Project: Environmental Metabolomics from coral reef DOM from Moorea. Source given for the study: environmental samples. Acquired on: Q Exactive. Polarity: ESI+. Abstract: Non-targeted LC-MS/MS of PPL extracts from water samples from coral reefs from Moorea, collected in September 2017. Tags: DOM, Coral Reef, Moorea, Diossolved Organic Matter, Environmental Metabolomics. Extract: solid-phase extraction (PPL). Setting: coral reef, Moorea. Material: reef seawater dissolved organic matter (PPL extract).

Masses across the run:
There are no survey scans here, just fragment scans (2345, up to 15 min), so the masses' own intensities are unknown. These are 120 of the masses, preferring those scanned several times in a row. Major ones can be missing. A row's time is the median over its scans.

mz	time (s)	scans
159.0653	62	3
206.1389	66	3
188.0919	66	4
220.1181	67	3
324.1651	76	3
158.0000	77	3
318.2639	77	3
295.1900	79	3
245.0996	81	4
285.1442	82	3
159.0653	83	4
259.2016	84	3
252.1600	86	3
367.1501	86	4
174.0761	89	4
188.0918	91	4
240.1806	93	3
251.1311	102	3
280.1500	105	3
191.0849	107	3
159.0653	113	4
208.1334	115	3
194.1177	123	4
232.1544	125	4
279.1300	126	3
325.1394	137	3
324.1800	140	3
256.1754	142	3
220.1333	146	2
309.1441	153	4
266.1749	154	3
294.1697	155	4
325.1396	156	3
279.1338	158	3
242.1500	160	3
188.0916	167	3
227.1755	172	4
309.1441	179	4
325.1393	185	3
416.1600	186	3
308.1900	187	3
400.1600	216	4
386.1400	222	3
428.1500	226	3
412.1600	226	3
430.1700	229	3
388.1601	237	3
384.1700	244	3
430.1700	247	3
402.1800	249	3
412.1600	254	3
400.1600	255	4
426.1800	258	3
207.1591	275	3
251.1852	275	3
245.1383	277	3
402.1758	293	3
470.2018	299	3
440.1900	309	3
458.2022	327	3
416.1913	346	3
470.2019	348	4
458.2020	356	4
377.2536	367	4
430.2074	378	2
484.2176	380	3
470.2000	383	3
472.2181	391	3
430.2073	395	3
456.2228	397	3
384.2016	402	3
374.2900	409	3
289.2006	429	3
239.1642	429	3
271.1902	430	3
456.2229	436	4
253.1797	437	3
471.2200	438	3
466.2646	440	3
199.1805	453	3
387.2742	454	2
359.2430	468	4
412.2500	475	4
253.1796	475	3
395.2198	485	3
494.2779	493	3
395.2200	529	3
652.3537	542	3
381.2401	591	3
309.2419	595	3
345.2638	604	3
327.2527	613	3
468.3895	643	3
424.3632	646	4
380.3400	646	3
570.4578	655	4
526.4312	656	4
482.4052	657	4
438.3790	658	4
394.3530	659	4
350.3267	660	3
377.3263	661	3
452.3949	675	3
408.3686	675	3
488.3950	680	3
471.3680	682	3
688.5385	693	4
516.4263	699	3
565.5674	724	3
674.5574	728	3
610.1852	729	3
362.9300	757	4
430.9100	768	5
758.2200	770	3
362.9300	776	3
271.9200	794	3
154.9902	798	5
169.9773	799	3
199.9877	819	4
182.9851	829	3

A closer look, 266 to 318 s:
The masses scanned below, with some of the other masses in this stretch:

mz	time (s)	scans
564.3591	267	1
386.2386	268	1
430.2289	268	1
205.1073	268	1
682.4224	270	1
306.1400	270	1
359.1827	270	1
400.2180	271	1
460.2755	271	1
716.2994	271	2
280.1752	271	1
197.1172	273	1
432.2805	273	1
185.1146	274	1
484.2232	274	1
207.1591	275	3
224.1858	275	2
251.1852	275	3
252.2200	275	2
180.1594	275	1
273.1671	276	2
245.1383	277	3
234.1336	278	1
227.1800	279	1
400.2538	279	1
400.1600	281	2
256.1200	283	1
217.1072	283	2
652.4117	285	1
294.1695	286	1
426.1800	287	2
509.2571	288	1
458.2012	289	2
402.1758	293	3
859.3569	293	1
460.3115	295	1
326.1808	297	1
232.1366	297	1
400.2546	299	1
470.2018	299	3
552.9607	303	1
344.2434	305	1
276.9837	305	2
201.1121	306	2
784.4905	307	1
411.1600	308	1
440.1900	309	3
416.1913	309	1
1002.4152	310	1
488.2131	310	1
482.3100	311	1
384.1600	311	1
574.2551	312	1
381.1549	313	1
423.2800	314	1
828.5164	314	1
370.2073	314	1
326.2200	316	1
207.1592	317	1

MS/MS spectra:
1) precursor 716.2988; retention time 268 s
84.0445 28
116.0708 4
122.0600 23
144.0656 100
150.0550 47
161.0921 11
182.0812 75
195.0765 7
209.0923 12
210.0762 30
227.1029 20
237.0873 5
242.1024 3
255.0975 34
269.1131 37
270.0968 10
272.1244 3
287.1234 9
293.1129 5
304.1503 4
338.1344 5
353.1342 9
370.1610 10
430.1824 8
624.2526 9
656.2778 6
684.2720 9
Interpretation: Best ion formula, uncertain: C30H46N5O15+.
Peaks: 684.2720 C29H42N5O14+ loss of CH4O | 656.2778 C28H42N5O13+ loss of C2H4O2 | 624.2526 C27H38N5O12+ loss of C3H8O3 | 430.1824 C18H28N3O9+ | 370.1610 C16H24N3O7+ | 353.1342 C16H21N2O7+ | 338.1344 C15H20N3O6+ | 293.1129 C14H17N2O5+ | 287.1234 C12H19N2O6+ | 270.0968 C12H16NO6+ | 269.1131 C12H17N2O5+ | 255.0975 C11H15N2O5+ | 237.0873 C11H13N2O4+ | 227.1029 C10H15N2O4+ | 210.0762 C10H12NO4+ | 209.0923 C10H13N2O3+ | 195.0765 C9H11N2O3+ | 182.0812 C9H12NO3+ | 161.0921 C6H13N2O3+ | 150.0550 C8H8NO2+ | 144.0656 C6H10NO3+ | 122.0600 C7H8NO+ | 116.0708 C5H10NO2+ | 84.0445 C4H6NO+

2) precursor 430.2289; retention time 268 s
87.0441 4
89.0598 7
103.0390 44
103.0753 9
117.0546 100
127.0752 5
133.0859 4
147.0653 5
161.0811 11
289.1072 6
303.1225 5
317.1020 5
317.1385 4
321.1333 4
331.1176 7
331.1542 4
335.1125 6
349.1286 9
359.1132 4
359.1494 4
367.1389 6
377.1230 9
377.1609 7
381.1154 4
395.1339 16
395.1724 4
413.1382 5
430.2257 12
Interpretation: Likely formula C17H32O11 ([M+NH4]+, ion C17H36NO11+). Class: Carboxylic acids and derivatives.
Peaks: 430.2257 C17H36NO11+ precursor | 161.0811 C7H13O4+ | 147.0653 C6H11O4+ | 133.0859 C6H13O3+ | 127.0752 C7H11O2+ | 117.0546 C5H9O3+ | 103.0753 C5H11O2+ | 103.0390 C4H7O3+ | 89.0598 C4H9O2+ | 87.0441 C4H7O2+
Ranked candidates for C17H32O11 [M+NH4]+: COC(=O)COCCOCCOCCOCCOCCOCCOCC(=O)O: 0.44 | something else: 0.56

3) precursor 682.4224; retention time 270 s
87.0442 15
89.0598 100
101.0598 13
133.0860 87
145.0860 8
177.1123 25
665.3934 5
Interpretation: Likely formula C29H60O16 ([M+NH4]+, ion C29H64NO16+).
Peaks: 665.3934 C29H61O16+ loss of NH3 | 177.1123 C8H17O4+ | 145.0860 C7H13O3+ | 133.0860 C6H13O3+ | 101.0598 C5H9O2+ | 89.0598 C4H9O2+ | 87.0442 C4H7O2+
Ranked candidates for C29H60O16 [M+NH4]+: OCCOCCOCCOCCOCCOCCOCCOCC(O)COCCOCCOCCOCCOCCOCCO (in silico): 0.09 | COC(O)COCCOCCOCCOCCOCCOCCOCCOCCOCCOCCOCCOCCOCCO: 0.05 | OCCOCCOCCOCCOCCOCCOCC(O)CC(O)COCCOCCOCCOCCOCCOCCO (in silico): 0.03 | something else: 0.83

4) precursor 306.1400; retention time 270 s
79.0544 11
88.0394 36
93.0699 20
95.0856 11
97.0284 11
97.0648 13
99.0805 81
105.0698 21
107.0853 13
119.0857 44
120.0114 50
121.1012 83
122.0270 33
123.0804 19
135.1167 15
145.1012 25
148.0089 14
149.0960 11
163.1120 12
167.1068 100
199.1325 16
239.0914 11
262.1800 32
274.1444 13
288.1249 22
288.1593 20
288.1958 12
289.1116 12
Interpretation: Small ions: 105.0698 C8H9+, 99.0805 C6H11O+, 97.0648 C6H9O+, 97.0284 C5H5O2+, 95.0856 C7H11+, 93.0699 C7H9+, 88.0394 C3H6NO2+, 79.0544 C6H7+. No formula scored well. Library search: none.

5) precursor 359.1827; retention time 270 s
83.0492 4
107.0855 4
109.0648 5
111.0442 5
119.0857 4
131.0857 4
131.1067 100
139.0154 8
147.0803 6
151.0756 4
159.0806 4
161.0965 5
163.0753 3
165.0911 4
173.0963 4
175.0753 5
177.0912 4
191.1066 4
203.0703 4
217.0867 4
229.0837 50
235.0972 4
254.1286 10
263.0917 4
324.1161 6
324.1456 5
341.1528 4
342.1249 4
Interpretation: Best ion formula, uncertain: C19H28NaO5+. This scan alone may not settle the call.
Peaks: 254.1286 C15H19NaO2+• | 235.0972 C13H15O4+ | 229.0837 C12H14NaO3+ | 217.0867 C13H13O3+ | 203.0703 C12H11O3+ | 175.0753 C11H11O2+ | 161.0965 C11H13O+ | 147.0803 C10H11O+ | 131.1067 C7H15O2+ | 131.0857 C10H11+ | 119.0857 C9H11+ | 111.0442 C6H7O2+ | 109.0648 C7H9O+ | 107.0855 C8H11+ | 83.0492 C5H7O+

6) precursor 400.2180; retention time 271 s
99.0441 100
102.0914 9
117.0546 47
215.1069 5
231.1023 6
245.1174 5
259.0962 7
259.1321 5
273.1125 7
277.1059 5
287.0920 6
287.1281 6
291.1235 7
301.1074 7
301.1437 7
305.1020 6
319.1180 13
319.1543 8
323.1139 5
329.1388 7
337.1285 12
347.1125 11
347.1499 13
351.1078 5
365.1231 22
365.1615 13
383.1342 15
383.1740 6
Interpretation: Likely formula C16H30O10 ([M+NH4]+, ion C16H34NO10+). This scan alone may not settle the call.
Peaks: 215.1069 C14H15O2+ | 117.0546 C5H9O3+ | 99.0441 C5H7O2+
Ranked candidates for C16H30O10 [M+NH4]+: O=C(O)CCOCCOCCOCCOCCOCCOCCC(=O)O: 0.11 | COC(=O)COCCOCCOCCOCCOCCOCC(=O)OC: 0.03 | something else: 0.86

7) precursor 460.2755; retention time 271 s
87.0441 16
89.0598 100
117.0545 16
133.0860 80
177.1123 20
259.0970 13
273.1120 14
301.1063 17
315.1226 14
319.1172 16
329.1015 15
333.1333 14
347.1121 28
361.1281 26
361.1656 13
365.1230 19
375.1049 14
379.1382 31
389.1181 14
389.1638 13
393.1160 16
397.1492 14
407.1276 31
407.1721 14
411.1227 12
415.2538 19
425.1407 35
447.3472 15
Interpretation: Likely formula C19H38O11 ([M+NH4]+, ion C19H42NO11+). Much of the strong signal is not assigned to this ion.

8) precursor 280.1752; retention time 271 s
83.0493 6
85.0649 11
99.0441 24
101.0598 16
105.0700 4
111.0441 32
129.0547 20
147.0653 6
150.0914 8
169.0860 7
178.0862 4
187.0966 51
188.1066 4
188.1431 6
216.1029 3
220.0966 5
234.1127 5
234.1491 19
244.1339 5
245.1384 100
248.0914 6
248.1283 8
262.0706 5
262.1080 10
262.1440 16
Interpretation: Reads as magnesium adduct ion (MgC14H26NO3+).

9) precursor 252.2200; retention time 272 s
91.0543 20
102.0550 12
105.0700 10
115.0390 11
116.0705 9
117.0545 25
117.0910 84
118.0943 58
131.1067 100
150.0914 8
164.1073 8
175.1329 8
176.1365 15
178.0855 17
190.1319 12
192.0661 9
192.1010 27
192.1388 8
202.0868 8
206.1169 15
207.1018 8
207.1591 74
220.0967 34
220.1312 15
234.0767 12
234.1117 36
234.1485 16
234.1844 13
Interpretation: No formula scored well. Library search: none.

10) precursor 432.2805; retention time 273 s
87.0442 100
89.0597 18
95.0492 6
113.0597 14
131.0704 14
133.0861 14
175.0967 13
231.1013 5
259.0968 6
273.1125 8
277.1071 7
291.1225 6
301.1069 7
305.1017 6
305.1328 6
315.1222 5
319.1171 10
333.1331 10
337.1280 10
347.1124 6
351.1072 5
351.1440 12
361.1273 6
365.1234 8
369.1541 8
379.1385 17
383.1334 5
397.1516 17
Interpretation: [M+NH4]+ of C18H38O10; probably Nonaethylene glycol, OCCOCCOCCOCCOCCOCCOCCOCCOCCO or a near isomer.
Peaks: 231.1013 C14H15O3+ | 175.0967 C8H15O4+ | 133.0861 C6H13O3+ | 131.0704 C6H11O3+ | 113.0597 C6H9O2+ | 95.0492 C6H7O+ | 89.0597 C4H9O2+ | 87.0442 C4H7O2+
Ranked candidates for C18H38O10 [M+NH4]+: Nonaethylene glycol, OCCOCCOCCOCCOCCOCCOCCOCCOCCO: 0.28 | something else: 0.72

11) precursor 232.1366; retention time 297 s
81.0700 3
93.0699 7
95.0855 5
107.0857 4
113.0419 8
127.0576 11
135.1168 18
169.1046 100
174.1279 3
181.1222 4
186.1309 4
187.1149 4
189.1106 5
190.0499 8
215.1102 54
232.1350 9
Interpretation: Composition C11H22NO2S+; not identified further. Class: Carboxylic acids and derivatives.
Peaks: 232.1350 C11H22NO2S+ precursor | 215.1102 C11H19O2S+ loss of NH3 | 181.1222 C11H17O2+ | 169.1046 C10H17S+ loss of CH5NO2 | 135.1168 C10H15+ | 127.0576 C7H11S+ | 113.0419 C6H9S+ | 107.0857 C8H11+ | 95.0855 C7H11+ | 93.0699 C7H9+

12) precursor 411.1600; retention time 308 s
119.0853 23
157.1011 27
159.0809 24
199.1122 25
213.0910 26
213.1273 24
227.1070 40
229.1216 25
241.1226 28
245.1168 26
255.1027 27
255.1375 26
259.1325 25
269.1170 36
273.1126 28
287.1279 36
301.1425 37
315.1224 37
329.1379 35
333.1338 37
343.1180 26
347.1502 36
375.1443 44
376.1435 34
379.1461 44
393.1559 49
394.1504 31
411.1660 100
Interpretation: Reads as calcium adduct ion (CaC15H33NO7S+).

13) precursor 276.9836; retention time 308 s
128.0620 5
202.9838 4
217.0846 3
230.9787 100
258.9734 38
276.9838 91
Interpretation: Reads as inorganic or metal-containing ion.

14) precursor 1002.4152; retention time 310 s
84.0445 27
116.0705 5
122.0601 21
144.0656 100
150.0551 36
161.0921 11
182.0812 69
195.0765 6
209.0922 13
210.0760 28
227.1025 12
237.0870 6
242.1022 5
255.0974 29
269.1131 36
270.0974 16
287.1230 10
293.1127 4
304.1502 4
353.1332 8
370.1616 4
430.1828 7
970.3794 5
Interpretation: Small ions: 161.0921 C6H13N2O3+, 144.0656 C6H10NO3+, 122.0601 C7H8NO+, 116.0705 C5H10NO2+, 84.0445 C4H6NO+. No formula scored well. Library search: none.

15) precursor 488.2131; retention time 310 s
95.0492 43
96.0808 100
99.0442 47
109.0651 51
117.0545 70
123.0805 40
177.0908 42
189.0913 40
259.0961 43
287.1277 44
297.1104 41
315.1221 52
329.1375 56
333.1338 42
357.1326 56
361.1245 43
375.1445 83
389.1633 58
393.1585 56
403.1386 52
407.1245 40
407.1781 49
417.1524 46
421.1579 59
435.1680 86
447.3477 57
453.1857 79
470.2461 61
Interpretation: Best ion formula, uncertain: C22H34NO11+.
Peaks: 421.1579 C17H27NO11+• | 407.1781 C17H29NO10+• | 403.1386 C21H23O8+ | 375.1445 C20H23O7+ | 357.1326 C20H21O6+ | 329.1375 C19H21O5+ | 259.0961 C15H15O4+ | 189.0913 C12H13O2+ | 177.0908 C11H13O2+ | 123.0805 C8H11O+ | 117.0545 C5H9O3+ | 109.0651 C7H9O+ | 99.0442 C5H7O2+ | 95.0492 C6H7O+

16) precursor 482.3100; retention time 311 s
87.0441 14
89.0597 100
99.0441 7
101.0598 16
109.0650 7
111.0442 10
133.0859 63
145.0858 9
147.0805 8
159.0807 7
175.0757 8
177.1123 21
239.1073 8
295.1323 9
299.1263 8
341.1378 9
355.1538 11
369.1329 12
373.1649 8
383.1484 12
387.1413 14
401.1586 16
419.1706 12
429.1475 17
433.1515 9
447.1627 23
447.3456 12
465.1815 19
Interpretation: Small ions: 145.0858 C7H13O3+, 133.0859 C6H13O3+, 111.0442 C6H7O2+, 109.0650 C7H9O+, 101.0598 C5H9O2+, 99.0441 C5H7O2+, 89.0597 C4H9O2+, 87.0441 C4H7O2+. No formula scored well. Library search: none.

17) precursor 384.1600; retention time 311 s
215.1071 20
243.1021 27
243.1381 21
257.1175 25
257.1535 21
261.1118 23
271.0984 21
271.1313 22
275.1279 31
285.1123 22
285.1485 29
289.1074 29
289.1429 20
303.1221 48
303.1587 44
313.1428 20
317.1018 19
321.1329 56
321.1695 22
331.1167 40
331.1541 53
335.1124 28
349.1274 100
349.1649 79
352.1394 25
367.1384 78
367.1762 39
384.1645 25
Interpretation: Reads as calcium adduct ion (CaC13H32N2O6S+).

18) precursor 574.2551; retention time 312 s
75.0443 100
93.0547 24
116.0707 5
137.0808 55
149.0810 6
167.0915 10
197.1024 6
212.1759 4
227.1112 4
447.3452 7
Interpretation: Small ions: 167.0915 C6H15O5+, 149.0810 C6H13O4+, 137.0808 C5H13O4+, 116.0707 C5H10NO2+, 93.0547 C3H9O3+, 75.0443 C3H7O2+. Formula candidates: C32H36N3O7+ 0.19. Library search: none.

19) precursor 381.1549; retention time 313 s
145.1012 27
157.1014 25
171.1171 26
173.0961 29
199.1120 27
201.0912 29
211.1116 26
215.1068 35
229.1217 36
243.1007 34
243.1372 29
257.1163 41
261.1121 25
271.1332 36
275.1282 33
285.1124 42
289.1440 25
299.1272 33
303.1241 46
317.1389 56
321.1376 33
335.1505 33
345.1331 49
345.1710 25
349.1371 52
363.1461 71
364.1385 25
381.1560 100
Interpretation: Likely formula C19H24O8 ([M+H]+, ion C19H25O8+).
Peaks: 381.1560 C19H25O8+ precursor | 345.1331 C19H21O6+ loss of 2 H2O | 317.1389 C18H21O5+ loss of CH2O2 + H2O | 299.1272 C18H19O4+ | 289.1440 C17H21O4+ loss of C2H4O4 | 285.1124 C17H17O4+ | 275.1282 C16H19O4+ | 271.1332 C17H19O3+ | 261.1121 C15H17O4+ | 257.1163 C16H17O3+ | 243.1372 C16H19O2+ | 243.1007 C15H15O3+ | 229.1217 C15H17O2+ | 215.1068 C14H15O2+ | 211.1116 C15H15O+ | 201.0912 C13H13O2+ | 199.1120 C14H15O+ | 173.0961 C12H13O+ | 171.1171 C13H15+ | 157.1014 C12H13+ | 145.1012 C11H13+

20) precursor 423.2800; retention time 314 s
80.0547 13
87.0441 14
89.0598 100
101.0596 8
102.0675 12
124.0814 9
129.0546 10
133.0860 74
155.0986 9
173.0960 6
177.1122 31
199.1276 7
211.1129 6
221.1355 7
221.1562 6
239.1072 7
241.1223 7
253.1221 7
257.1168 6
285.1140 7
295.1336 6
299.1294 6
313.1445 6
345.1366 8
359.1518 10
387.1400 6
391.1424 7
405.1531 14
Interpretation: Small ions: 133.0860 C6H13O3+, 129.0546 C6H9O3+, 101.0596 C5H9O2+, 89.0598 C4H9O2+, 87.0441 C4H7O2+. No formula scored well. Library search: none.

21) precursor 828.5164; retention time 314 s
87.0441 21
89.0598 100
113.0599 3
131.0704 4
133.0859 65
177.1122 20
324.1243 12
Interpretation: [M+NH4]+ of C36H74O19; best candidate, uncertain: OCCOCCOCCOCCOCCOCCOCCOCCOCCOCCOCCOCCOCCOCCOCCOCCOCCOCCO. Class: Organooxygen compounds.
Peaks: 324.1243 C19H18NO4+ | 177.1122 C8H17O4+ | 133.0859 C6H13O3+ | 131.0704 C6H11O3+ | 89.0598 C4H9O2+ | 87.0441 C4H7O2+
Ranked candidates for C36H74O19 [M+NH4]+: OCCOCCOCCOCCOCCOCCOCCOCCOCCOCCOCCOCCOCCOCCOCCOCCOCCOCCO: 0.69 | something else: 0.31

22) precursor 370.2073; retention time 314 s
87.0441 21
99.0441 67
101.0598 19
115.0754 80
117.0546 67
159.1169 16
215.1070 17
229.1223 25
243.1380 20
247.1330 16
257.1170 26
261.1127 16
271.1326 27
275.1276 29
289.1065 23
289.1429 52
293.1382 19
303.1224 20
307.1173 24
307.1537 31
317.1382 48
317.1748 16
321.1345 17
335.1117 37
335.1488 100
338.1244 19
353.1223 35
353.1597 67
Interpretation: Composition C15H32NO9+; not identified further. This scan alone may not settle the call. Much of the strong signal is not assigned to this ion.

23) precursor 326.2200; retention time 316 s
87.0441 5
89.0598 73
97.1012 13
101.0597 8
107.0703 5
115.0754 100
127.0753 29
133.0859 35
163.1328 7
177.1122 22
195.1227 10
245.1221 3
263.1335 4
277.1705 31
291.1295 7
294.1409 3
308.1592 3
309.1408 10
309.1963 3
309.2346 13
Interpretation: Small ions: 163.1328 C8H19O3+, 133.0859 C6H13O3+, 115.0754 C6H11O2+, 101.0597 C5H9O2+, 97.1012 C7H13+, 89.0598 C4H9O2+. No formula scored well. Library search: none.

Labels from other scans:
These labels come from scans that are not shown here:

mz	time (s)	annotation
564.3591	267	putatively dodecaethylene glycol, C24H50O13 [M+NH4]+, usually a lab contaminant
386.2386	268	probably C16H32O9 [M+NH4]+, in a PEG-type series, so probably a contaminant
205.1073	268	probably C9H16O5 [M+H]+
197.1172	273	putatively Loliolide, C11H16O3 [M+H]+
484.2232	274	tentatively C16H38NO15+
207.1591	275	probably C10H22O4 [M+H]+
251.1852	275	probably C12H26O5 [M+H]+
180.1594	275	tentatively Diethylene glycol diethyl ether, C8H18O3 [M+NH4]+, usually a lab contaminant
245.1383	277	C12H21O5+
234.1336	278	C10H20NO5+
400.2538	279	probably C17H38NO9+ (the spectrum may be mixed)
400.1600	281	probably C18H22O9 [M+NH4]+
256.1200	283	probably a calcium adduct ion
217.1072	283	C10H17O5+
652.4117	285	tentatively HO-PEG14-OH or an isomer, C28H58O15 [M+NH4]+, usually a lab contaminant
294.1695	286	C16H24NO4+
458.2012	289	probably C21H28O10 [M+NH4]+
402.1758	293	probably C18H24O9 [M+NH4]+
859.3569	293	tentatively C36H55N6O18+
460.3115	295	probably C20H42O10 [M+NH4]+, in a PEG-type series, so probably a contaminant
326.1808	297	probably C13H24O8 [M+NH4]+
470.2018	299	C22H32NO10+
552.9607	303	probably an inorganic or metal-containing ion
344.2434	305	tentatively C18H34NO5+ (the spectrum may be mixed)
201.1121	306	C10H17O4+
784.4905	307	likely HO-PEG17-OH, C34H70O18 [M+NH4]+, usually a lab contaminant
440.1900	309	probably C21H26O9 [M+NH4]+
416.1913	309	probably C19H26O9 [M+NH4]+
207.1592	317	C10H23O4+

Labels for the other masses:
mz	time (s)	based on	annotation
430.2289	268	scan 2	probably C17H32O11 [M+NH4]+
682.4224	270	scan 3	probably C29H60O16 [M+NH4]+
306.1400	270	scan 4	not assigned
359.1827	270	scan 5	tentatively C19H28NaO5+
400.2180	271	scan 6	probably C16H30O10 [M+NH4]+
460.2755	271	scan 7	probably C19H38O11 [M+NH4]+ (the spectrum may be mixed), in a PEG-type series, so probably a contaminant
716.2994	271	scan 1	tentatively C30H46N5O15+
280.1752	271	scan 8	probably a magnesium adduct ion
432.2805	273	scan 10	likely Nonaethylene glycol or an isomer, C18H38O10 [M+NH4]+, usually a lab contaminant
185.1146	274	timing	probably [M+Na]+ of the molecule that gives 180.1594 (tentatively Diethylene glycol diethyl ether), usually a lab contaminant
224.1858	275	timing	probably [M+NH4]+ of the molecule that gives 207.1591 (C10H22O4)
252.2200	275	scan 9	not assigned
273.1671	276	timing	probably [M+Na]+ of the molecule that gives 251.1852 (C12H26O5)
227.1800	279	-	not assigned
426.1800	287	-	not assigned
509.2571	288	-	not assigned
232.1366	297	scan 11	C11H22NO2S+
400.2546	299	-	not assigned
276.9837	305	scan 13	probably an inorganic or metal-containing ion
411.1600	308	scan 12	probably a calcium adduct ion
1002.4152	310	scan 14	not assigned
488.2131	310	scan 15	tentatively C22H34NO11+
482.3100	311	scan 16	not assigned
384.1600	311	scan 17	probably a calcium adduct ion
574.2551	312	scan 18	not assigned
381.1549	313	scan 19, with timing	probably [M+H-H2O]+ of the molecule that gives 416.1913 (C19H26O9)
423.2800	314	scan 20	not assigned
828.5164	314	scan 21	tentatively OCCOCCOCCOCCOCCOCCOCCOCCOCCOCCOCCOCCOCCOCCOCCOCCOCCOCCO, C36H74O19 [M+NH4]+, usually a lab contaminant
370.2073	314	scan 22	probably C15H32NO9+ (the spectrum may be mixed)
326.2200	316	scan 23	not assigned

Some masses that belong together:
- At 275 s, 2 masses probably come from one molecule, C10H22O4: 207.1591 [M+H]+ and 224.1858 [M+NH4]+.
- At 275 s, 2 masses probably come from one molecule, C12H26O5: 251.1852 [M+H]+ and 273.1671 [M+Na]+.
- At 275 s, 2 masses probably come from one molecule, tentatively Diethylene glycol diethyl ether (C8H18O3), usually a lab contaminant: 180.1594 [M+NH4]+ and 185.1146 [M+Na]+.
- At 309 s, 2 masses probably come from one molecule, C19H26O9: 416.1913 [M+NH4]+ and 381.1549 [M+H-H2O]+.